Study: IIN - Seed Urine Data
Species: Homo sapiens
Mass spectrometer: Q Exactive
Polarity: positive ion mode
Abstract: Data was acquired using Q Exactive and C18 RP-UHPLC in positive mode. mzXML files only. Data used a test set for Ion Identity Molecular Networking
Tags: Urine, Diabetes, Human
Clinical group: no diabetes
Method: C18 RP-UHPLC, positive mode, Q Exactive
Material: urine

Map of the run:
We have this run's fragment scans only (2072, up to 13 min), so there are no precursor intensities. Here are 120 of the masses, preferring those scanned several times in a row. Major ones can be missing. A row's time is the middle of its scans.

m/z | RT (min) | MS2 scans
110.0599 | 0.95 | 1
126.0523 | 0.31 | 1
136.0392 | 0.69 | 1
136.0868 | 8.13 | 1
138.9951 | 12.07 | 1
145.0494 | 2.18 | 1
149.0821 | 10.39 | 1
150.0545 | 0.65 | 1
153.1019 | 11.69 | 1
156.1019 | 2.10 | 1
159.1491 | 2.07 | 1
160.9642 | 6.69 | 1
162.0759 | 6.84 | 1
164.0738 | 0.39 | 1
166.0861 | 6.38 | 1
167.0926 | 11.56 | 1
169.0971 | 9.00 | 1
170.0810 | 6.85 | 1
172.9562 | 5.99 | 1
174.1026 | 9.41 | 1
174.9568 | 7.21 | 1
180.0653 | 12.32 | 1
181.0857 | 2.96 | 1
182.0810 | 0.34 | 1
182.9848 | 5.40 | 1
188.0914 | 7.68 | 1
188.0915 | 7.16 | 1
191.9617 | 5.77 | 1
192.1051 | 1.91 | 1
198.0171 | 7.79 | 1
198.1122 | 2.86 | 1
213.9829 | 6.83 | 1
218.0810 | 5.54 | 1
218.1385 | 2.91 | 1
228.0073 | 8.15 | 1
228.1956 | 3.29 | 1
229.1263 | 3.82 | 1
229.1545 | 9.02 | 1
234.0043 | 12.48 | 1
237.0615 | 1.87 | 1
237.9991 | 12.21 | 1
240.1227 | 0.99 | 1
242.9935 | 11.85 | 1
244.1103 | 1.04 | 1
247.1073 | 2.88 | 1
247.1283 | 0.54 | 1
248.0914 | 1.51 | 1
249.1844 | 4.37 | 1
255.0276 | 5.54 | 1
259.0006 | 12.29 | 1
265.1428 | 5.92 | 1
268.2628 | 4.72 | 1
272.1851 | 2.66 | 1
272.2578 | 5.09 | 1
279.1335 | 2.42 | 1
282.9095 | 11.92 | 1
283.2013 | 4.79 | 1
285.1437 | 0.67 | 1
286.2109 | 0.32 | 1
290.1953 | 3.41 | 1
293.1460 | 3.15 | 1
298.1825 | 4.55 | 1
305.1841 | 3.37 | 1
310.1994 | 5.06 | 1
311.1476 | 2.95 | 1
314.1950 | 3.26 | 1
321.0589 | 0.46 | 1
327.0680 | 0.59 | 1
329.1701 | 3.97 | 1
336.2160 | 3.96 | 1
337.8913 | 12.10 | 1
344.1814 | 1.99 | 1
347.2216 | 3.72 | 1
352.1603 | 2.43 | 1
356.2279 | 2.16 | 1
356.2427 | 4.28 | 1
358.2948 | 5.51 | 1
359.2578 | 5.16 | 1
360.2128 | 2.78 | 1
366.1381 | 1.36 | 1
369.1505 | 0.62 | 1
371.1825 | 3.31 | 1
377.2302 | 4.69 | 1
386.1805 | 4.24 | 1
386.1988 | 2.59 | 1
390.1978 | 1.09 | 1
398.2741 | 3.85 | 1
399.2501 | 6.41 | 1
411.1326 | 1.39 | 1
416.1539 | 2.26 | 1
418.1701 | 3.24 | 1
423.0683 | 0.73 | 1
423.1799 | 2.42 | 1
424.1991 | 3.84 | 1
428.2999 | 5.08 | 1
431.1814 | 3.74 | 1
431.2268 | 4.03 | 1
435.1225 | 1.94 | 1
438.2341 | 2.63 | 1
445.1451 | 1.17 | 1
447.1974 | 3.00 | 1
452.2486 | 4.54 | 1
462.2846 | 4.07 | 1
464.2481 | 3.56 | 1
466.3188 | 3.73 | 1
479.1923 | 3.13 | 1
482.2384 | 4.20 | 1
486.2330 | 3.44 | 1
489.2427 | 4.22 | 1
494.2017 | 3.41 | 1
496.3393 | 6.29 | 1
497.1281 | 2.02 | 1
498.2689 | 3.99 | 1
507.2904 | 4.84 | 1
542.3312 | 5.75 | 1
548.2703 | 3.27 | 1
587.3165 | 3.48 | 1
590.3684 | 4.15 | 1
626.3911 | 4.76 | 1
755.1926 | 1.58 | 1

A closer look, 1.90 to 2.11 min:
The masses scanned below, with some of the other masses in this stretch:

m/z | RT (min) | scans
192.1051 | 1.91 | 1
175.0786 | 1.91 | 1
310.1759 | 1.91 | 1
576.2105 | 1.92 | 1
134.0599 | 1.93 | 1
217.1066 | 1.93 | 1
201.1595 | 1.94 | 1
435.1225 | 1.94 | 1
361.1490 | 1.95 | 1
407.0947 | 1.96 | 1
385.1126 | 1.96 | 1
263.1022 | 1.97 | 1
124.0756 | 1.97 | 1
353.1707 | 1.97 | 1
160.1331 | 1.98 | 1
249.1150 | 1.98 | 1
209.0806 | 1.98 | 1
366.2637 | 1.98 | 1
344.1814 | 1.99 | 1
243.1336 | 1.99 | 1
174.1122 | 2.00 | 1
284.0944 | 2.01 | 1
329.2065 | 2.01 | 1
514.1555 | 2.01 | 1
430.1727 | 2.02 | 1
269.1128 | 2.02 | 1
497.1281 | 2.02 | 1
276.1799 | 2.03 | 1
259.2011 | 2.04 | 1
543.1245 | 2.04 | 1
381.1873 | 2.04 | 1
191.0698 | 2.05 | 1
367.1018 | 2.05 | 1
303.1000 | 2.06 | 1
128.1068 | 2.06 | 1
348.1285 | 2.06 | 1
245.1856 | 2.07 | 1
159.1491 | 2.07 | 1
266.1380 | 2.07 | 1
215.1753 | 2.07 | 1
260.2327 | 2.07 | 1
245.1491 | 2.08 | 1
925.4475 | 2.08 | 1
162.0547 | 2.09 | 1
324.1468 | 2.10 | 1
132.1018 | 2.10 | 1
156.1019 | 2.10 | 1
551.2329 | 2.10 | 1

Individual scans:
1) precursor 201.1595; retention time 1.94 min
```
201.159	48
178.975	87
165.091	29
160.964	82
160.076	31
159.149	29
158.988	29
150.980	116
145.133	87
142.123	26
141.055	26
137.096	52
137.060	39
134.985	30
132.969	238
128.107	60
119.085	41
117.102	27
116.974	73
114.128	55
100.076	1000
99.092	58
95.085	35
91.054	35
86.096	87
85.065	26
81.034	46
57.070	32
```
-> C10H21N2O2+; most likely C10H20N2O2 as [M+H]+. No structure assigned. Estimated probability 0.78.
Peak assignments: 81.034 = C5H5O+; 86.096 = C5H12N+; 99.092 = C5H11N2+; 100.076 = C5H10NO+; 114.128 = C7H16N+ (C3H5NO2 lost); 119.085 = C9H11+; 128.107 = C7H14NO+ (C3H7NO lost); 137.096 = C9H13O+; 145.133 = C7H17N2O+ (C3H4O lost); 201.159 = precursor

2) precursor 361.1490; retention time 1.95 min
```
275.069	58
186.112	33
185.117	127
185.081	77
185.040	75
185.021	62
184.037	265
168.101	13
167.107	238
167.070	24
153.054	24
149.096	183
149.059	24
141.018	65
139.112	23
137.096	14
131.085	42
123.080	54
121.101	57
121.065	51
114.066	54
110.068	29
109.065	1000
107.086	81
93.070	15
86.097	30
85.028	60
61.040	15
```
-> C16H25O9+; most likely C16H24O9 as [M+H]+. No structure assigned. Estimated probability 0.92.
Peak assignments: 85.028 = C4H5O2+; 107.086 = C8H11+; 109.065 = C7H9O+; 121.065 = C8H9O+; 121.101 = C9H13+; 123.080 = C8H11O+; 131.085 = C10H11+; 141.018 = C6H5O4+; 149.096 = C10H13O+; 167.107 = C10H15O2+; 184.037 = C8H8O5+•; 185.081 = C9H13O4+; 185.117 = C10H17O3+

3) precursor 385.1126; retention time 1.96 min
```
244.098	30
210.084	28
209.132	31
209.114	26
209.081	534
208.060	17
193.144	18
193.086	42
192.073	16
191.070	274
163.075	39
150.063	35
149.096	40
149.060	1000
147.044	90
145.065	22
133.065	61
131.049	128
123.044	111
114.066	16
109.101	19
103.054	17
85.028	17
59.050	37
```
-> The ion is C17H21O10+. Estimated probability 0.99.
Peak assignments: 123.044 = C7H7O2+; 131.049 = C9H7O+; 133.065 = C9H9O+; 147.044 = C9H7O2+; 149.060 = C9H9O2+; 191.070 = C11H11O3+; 193.086 = C11H13O3+; 209.081 = C11H13O4+

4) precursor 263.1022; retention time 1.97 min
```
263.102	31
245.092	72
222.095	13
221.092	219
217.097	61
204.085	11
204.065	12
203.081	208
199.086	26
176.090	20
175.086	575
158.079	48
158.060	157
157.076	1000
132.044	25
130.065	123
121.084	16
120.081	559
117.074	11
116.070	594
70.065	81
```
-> C13H15N2O4+; most likely C13H14N2O4 as [M+H]+. No structure assigned. Estimated probability 0.70.
Possible structures for C13H14N2O4 [M+H]+ (probability): 16% CC(=O)N1C(C(=O)O)CC2(O)c3ccccc3NC12; 84% other
Peak assignments: 70.065 = C4H8N+; 116.070 = C5H10NO2+; 120.081 = C8H10N+; 130.065 = C9H8N+; 157.076 = C10H9N2+; 158.060 = C10H8NO+; 175.086 = C10H11N2O+ (C3H4O3 lost); 203.081 = C11H11N2O2+ (C2H4O2 lost); 217.097 = C12H13N2O2+ (CH2O2 lost); 221.092 = C11H13N2O3+ (C2H2O lost); 245.092 = C13H13N2O3+ (H2O lost); 263.102 = precursor

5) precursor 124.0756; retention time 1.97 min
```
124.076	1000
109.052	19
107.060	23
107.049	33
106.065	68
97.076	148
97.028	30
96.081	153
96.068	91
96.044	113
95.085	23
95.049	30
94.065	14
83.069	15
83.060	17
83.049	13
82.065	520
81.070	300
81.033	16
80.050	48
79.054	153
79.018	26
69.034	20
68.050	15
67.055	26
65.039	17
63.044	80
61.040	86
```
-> The ion is C7H10NO+. Estimated probability 0.98.
Peak assignments: 67.055 = C5H7+ (C2H3NO lost); 79.018 = C5H3O+ (C2H7N lost); 79.054 = C6H7+ (CH3NO lost); 80.050 = C5H6N+ (C2H4O lost); 81.070 = C6H9+ (HNCO lost); 82.065 = C5H8N+ (C2H2O lost); 95.049 = C6H7O+ (CH3N lost); 96.044 = C5H6NO+ (C2H4 lost); 96.081 = C6H10N+ (CO lost); 106.065 = C7H8N+ (H2O lost); 107.049 = C7H7O+ (NH3 lost); 124.076 = precursor

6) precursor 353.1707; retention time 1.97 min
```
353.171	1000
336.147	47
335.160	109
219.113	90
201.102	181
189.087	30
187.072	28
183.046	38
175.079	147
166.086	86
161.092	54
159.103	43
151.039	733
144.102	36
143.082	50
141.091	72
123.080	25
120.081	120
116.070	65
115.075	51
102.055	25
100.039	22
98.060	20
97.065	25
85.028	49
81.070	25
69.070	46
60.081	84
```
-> Precursor loses H2O to 335.160. Formula candidates: C17H25N2O6+, score 0.85. If right, neutral C17H24N2O6, [M+H]+. If C17H25N2O6+: peaks explained: 335.160 C17H23N2O5+, 219.113 C12H15N2O2+, 201.102 C12H13N2O+, 189.087 C7H13N2O4+, 166.086 C9H12NO2+, 161.092 C6H13N2O3+, 151.039 C8H7O3+, 144.102 C7H14NO2+, 143.082 C6H11N2O2+, 141.091 C8H13O2+, 120.081 C8H10N+, 116.070 C5H10NO2+, 115.075 C6H11O2+, 85.028 C4H5O2+, 69.070 C5H9+, 60.081 C3H10N+.

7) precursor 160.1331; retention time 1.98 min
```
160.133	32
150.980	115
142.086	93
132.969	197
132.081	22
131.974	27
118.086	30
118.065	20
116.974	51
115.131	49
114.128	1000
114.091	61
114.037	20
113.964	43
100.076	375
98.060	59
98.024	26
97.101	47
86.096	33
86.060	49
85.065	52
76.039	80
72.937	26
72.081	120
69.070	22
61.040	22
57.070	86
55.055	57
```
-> The ion is C8H18NO2+. Estimated probability 1.00. Likely class: Carboxylic acids and derivatives.
Peak assignments: 55.055 = C4H7+; 57.070 = C4H9+; 72.081 = C4H10N+ (C4H8O2 lost); 76.039 = C2H6NO2+ (C6H12 lost); 85.065 = C5H9O+ (C3H9NO lost); 86.060 = C4H8NO+ (C4H10O lost); 97.101 = C7H13+ (CH5NO2 lost); 98.060 = C5H8NO+; 100.076 = C5H10NO+ (C3H8O lost); 114.091 = C6H12NO+ (C2H6O lost); 114.128 = C7H16N+ (CH2O2 lost); 160.133 = precursor

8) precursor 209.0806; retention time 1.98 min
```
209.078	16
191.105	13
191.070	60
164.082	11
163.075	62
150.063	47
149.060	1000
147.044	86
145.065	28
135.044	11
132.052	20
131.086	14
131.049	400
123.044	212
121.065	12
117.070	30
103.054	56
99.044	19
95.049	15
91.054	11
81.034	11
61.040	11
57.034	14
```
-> The ion is C11H13O4+. Estimated probability 1.00.
Peak assignments: 103.054 = C8H7+; 123.044 = C7H7O2+ (C4H6O2 lost); 131.049 = C9H7O+ (C2H6O3 lost); 147.044 = C9H7O2+ (C2H6O2 lost); 149.060 = C9H9O2+ (C2H4O2 lost); 163.075 = C10H11O2+ (CH2O2 lost); 191.070 = C11H11O3+ (H2O lost)

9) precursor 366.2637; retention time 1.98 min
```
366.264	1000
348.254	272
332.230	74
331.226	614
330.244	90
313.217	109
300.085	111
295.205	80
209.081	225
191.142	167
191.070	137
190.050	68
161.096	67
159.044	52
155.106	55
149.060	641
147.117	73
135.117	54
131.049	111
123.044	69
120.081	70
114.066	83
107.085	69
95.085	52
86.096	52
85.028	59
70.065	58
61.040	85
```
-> Best ion formula, uncertain: C21H36NO4+. Estimated probability 0.86.
Peak assignments: 85.028 = C4H5O2+; 95.085 = C7H11+; 107.085 = C8H11+; 123.044 = C7H7O2+; 131.049 = C9H7O+; 135.117 = C10H15+; 147.117 = C11H15+; 149.060 = C9H9O2+; 155.106 = C9H15O2+; 159.044 = C10H7O2+; 161.096 = C11H13O+; 191.070 = C11H11O3+; 191.142 = C13H19O+; 209.081 = C11H13O4+; 295.205 = C21H27O+; 313.217 = C21H29O2+ (2 H2O + NH3 lost); 330.244 = C21H32NO2+ (2 H2O lost); 331.226 = C21H31O3+ (H2O + NH3 lost); 348.254 = C21H34NO3+ (H2O lost); 366.264 = precursor

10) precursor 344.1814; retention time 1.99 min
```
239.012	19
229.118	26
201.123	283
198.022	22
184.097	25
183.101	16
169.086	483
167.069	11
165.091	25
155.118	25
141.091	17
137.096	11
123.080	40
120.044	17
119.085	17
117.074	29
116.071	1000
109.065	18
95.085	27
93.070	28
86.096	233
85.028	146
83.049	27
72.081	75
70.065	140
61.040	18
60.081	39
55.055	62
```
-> C15H26N3O6+; most likely C15H25N3O6 as [M+H]+. No structure assigned. Estimated probability 0.99. Likely class: Carboxylic acids and derivatives.
Peak assignments: 55.055 = C4H7+; 70.065 = C4H8N+; 72.081 = C4H10N+; 85.028 = C4H5O2+; 86.096 = C5H12N+; 116.071 = C5H10NO2+; 123.080 = C8H11O+; 169.086 = C9H13O3+; 201.123 = C9H17N2O3+

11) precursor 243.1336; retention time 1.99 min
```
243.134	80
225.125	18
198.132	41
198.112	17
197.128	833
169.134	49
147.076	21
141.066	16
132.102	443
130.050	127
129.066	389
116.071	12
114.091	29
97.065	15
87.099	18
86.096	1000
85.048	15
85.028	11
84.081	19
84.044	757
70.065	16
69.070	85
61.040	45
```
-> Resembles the [M+H]+ spectrum of Pyroglutamylvaline (CC(C)C(NC(=O)C1CCC(=O)N1)C(=O)O, m/z 229.1183); the precursor differs by +CH2. Likely C11H18N2O4, observed as [M+H]+. Probably one more CH2 (methylated form or homolog); the site is not known. Treat the relationship as a lead only.
Peak assignments: 69.070 = C5H9+; 70.065 = C4H8N+; 84.044 = C4H6NO+; 84.081 = C5H10N+; 86.096 = C5H12N+; 114.091 = C6H12NO+; 116.071 = C5H10NO2+; 129.066 = C5H9N2O2+; 132.102 = C6H14NO2+; 169.134 = C9H17N2O+ (C2H2O3 lost); 197.128 = C10H17N2O2+ (CH2O2 lost); 243.134 = precursor

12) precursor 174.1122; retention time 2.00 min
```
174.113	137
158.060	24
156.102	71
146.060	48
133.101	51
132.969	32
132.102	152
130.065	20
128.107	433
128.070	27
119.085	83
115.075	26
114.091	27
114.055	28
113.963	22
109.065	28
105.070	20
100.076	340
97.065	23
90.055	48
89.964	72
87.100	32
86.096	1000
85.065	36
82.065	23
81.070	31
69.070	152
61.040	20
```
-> C8H16NO3+; most likely C8H15NO3 as [M+H]+. No structure assigned. Estimated probability 0.93. Likely class: Carboxylic acids and derivatives.
Possible structures for C8H15NO3 [M+H]+ (probability): 7% N-acetyl-d-norleucine, CCCCC(NC(C)=O)C(=O)O; 4% N-acetyl-l-leucine, CC(=O)NC(CC(C)C)C(=O)O; 89% other
Peak assignments: 69.070 = C5H9+; 86.096 = C5H12N+ (C3H4O3 lost); 90.055 = C3H8NO2+ (C5H8O lost); 100.076 = C5H10NO+ (C3H6O2 lost); 128.107 = C7H14NO+ (CH2O2 lost); 132.102 = C6H14NO2+ (C2H2O lost); 156.102 = C8H14NO2+ (H2O lost); 174.113 = precursor

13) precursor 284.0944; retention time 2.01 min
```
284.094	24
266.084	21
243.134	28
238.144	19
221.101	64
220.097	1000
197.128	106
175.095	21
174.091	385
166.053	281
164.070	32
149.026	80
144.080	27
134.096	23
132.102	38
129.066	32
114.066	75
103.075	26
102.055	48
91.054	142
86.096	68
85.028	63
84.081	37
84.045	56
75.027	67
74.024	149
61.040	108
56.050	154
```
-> C13H18NO4S+; most likely C13H17NO4S as [M+H]+. No structure assigned. Estimated probability 0.99. Likely class: Carboxylic acids and derivatives.
Possible structures for C13H17NO4S [M+H]+ (probability): 22% 4-methylsulfinyl-2-[(2-phenylacetyl)amino]butanoic acid, CS(=O)CCC(NC(=O)Cc1ccccc1)C(=O)O (in silico); 78% other
Peak assignments: 56.050 = C3H6N+; 74.024 = C2H4NO2+; 84.045 = C4H6NO+; 85.028 = C4H5O2+; 86.096 = C5H12N+; 91.054 = C7H7+; 102.055 = C4H8NO2+; 149.026 = C5H9O3S+; 166.053 = C5H12NO3S+; 174.091 = C11H12NO+; 220.097 = C12H14NO3+ (CH4OS lost); 284.094 = precursor

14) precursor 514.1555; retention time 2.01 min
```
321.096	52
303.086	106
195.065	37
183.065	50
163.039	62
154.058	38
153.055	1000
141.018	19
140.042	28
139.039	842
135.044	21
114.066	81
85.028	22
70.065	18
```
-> C22H28NO13+; most likely C22H24O13 as [M+NH4]+. No structure assigned. Estimated probability 0.80.
Peak assignments: 139.039 = C7H7O3+; 153.055 = C8H9O3+; 163.039 = C9H7O3+; 183.065 = C9H11O4+; 303.086 = C16H15O6+; 321.096 = C16H17O7+

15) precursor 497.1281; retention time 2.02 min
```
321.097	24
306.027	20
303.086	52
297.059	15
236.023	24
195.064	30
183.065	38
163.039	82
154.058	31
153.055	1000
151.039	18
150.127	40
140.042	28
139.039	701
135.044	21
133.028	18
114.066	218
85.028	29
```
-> Appears at about the same time as scan 14, and the two masses fit one molecule, C22H24O13, as [M+NH4]+ there and [M+H]+ here. So this ion is probably C22H25O13+.
Peak assignments: 139.039 = C7H7O3+; 153.055 = C8H9O3+; 163.039 = C9H7O3+; 303.086 = C16H15O6+

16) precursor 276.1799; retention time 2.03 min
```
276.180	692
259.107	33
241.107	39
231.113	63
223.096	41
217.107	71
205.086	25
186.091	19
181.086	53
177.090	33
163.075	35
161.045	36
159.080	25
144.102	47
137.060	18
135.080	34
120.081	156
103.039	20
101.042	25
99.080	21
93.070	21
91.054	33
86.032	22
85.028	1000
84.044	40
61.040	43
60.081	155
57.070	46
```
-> Fragments are those of a acylcarnitine. Mass fits CAR 6:0;O, C13H25NO5, as [M+H]+.
Peak assignments: 57.070 = C4H9+; 60.081 = C3H10N+; 85.028 = C4H5O2+; 120.081 = C8H10N+; 144.102 = C7H14NO2+; 181.086 = C10H13O3+; 217.107 = C10H17O5+ (C3H9N lost); 276.180 = precursor

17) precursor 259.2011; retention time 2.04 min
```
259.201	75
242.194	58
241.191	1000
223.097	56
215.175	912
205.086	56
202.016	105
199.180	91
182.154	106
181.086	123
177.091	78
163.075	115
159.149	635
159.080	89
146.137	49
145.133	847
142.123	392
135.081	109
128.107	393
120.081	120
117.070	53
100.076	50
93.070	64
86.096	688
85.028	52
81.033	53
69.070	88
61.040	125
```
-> C13H27N2O3+; most likely C13H26N2O3 as [M+H]+. No structure assigned. Estimated probability 0.95.
Peak assignments: 69.070 = C5H9+; 81.033 = C5H5O+; 85.028 = C4H5O2+; 86.096 = C5H12N+; 93.070 = C7H9+; 100.076 = C5H10NO+; 117.070 = C9H9+; 120.081 = C8H10N+; 128.107 = C7H14NO+; 135.081 = C9H11O+; 142.123 = C8H16NO+; 145.133 = C7H17N2O+; 159.149 = C8H19N2O+; 182.154 = C11H20NO+ (C2H7NO2 lost); 199.180 = C11H23N2O+ (C2H4O2 lost); 215.175 = C11H23N2O2+ (C2H4O lost); 241.191 = C13H25N2O2+ (H2O lost); 259.201 = precursor

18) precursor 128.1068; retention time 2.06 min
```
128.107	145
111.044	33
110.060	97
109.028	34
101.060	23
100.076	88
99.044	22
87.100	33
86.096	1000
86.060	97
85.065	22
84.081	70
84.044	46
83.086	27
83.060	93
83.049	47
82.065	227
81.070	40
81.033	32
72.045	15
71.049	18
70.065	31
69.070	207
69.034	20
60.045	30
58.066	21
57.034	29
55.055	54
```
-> The ion is C7H14NO+. Estimated probability 1.00.
Possible structures (probability): 24% 3-Amino-5-methylhexanoic acid, CC(C)CC(N)CC(=O)O as [M+H-H2O]+; 5% 4-butylazetidin-2-one, CCCCC1CC(=O)N1 as [M+H]+; 4% 3-Amino-4-methylhexanoic acid, CCC(C)C(N)CC(=O)O as [M+H-H2O]+; 3% 4-(2-methylpropyl)azetidin-2-one, CC(C)CC1CC(=O)N1 as [M+H]+; 64% other
Peak assignments: 55.055 = C4H7+ (C3H7NO lost); 69.070 = C5H9+ (C2H5NO lost); 82.065 = C5H8N+ (C2H6O lost); 83.049 = C5H7O+ (C2H7N lost); 84.044 = C4H6NO+ (C3H8 lost); 84.081 = C5H10N+ (C2H4O lost); 86.060 = C4H8NO+ (C3H6 lost); 86.096 = C5H12N+ (C2H2O lost); 100.076 = C5H10NO+ (C2H4 lost); 128.107 = precursor

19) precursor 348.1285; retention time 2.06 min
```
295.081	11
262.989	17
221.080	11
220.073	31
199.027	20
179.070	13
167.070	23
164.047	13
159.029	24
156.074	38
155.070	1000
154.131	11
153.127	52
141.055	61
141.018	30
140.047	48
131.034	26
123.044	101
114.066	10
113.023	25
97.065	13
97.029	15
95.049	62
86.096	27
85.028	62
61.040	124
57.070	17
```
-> C14H22NO9+; most likely C14H18O9 as [M+NH4]+. No structure assigned. Estimated probability 0.97. Likely class: Organooxygen compounds.
Peak assignments: 85.028 = C4H5O2+; 95.049 = C6H7O+; 123.044 = C7H7O2+; 141.055 = C7H9O3+; 153.127 = C10H17O+; 155.070 = C8H11O3+

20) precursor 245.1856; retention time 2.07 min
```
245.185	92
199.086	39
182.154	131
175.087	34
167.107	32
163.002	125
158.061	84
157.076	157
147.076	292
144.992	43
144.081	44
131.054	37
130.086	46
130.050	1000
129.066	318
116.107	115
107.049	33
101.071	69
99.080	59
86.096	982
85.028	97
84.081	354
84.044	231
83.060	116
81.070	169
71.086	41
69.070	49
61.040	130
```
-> C12H25N2O3+; most likely C12H24N2O3 as [M+H]+. No structure assigned. Estimated probability 0.94. Likely class: Carboxylic acids and derivatives.
Peak assignments: 69.070 = C5H9+; 71.086 = C5H11+; 81.070 = C6H9+; 83.060 = C4H7N2+; 84.044 = C4H6NO+; 84.081 = C5H10N+; 85.028 = C4H5O2+; 86.096 = C5H12N+; 99.080 = C6H11O+; 101.071 = C4H9N2O+; 116.107 = C6H14NO+; 129.066 = C5H9N2O2+; 130.050 = C5H8NO3+; 130.086 = C6H12NO2+; 147.076 = C5H11N2O3+ (C7H14 lost); 182.154 = C11H20NO+ (CH5NO2 lost); 245.185 = precursor

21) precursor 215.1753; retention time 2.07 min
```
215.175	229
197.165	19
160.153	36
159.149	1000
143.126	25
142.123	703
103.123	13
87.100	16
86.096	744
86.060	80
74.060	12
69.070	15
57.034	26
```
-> The ion is C11H23N2O2+. Estimated probability 1.00. Likely class: Carboxylic acids and derivatives.
Peak assignments: 86.060 = C4H8NO+; 86.096 = C5H12N+; 142.123 = C8H16NO+ (C3H7NO lost); 159.149 = C8H19N2O+ (C3H4O lost); 215.175 = precursor

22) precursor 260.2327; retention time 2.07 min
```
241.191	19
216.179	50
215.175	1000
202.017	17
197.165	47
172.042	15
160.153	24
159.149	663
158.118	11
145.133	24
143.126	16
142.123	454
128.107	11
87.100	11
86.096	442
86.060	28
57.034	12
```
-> Best ion formula, uncertain: C13H30N3O2+. Estimated probability 0.80.
Peak assignments: 86.096 = C5H12N+; 142.123 = C8H16NO+; 159.149 = C8H19N2O+; 197.165 = C11H21N2O+; 215.175 = C11H23N2O2+ (C2H7N lost)

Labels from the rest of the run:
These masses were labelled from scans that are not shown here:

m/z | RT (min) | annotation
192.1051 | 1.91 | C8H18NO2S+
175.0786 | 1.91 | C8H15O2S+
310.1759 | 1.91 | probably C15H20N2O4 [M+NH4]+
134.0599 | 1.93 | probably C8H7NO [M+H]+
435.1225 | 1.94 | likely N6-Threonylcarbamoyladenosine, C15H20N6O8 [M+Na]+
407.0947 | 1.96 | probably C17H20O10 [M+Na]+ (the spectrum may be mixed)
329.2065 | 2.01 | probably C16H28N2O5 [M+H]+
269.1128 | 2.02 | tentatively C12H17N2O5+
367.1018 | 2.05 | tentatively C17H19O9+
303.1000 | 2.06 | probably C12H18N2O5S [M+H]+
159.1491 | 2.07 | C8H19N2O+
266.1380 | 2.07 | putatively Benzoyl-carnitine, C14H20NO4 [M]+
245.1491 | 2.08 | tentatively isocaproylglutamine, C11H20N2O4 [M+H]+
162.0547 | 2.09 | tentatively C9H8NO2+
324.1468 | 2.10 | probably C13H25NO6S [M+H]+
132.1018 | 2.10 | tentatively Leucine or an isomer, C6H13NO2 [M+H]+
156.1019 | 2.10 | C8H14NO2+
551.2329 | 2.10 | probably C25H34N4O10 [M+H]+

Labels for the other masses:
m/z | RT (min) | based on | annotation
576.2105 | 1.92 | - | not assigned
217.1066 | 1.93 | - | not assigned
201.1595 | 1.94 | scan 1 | probably C10H20N2O2 [M+H]+
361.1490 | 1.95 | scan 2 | probably C16H24O9 [M+H]+
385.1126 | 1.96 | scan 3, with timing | probably [M+H]+ of the molecule that gives 407.0947 (C17H20O10)
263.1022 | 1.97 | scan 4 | probably C13H14N2O4 [M+H]+
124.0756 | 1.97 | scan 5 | C7H10NO+
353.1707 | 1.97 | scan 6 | not assigned
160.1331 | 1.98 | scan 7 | C8H18NO2+
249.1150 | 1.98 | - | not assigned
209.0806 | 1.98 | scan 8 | C11H13O4+
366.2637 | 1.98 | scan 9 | tentatively C21H36NO4+
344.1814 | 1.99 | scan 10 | probably C15H25N3O6 [M+H]+
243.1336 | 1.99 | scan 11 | probably C11H18N2O4 [M+H]+
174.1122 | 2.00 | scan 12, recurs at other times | probably C8H15NO3 [M+H]+ (perhaps background, or a peak's tail)
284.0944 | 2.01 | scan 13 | probably C13H17NO4S [M+H]+
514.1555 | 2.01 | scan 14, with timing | probably [M+NH4]+ of the molecule that gives 497.1281 (C22H24O13)
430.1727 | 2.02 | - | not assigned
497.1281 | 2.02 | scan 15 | probably C22H24O13 [M+H]+
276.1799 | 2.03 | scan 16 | CAR 6:0;O, C13H25NO5 [M+H]+
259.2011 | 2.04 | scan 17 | probably C13H26N2O3 [M+H]+
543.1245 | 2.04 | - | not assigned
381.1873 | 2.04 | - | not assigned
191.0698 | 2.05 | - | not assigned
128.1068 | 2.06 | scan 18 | C7H14NO+
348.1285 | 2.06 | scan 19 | probably C14H18O9 [M+NH4]+
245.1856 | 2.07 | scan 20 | probably C12H24N2O3 [M+H]+
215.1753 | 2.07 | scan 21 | C11H23N2O2+
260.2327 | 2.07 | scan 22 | tentatively C13H30N3O2+
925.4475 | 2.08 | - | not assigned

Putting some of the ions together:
- At 1.96 min, 2 masses probably come from one molecule, C17H20O10: 407.0947 [M+Na]+ and 385.1126 [M+H]+.
- At 2.02 min, 2 masses probably come from one molecule, C22H24O13: 497.1281 [M+H]+ and 514.1555 [M+NH4]+.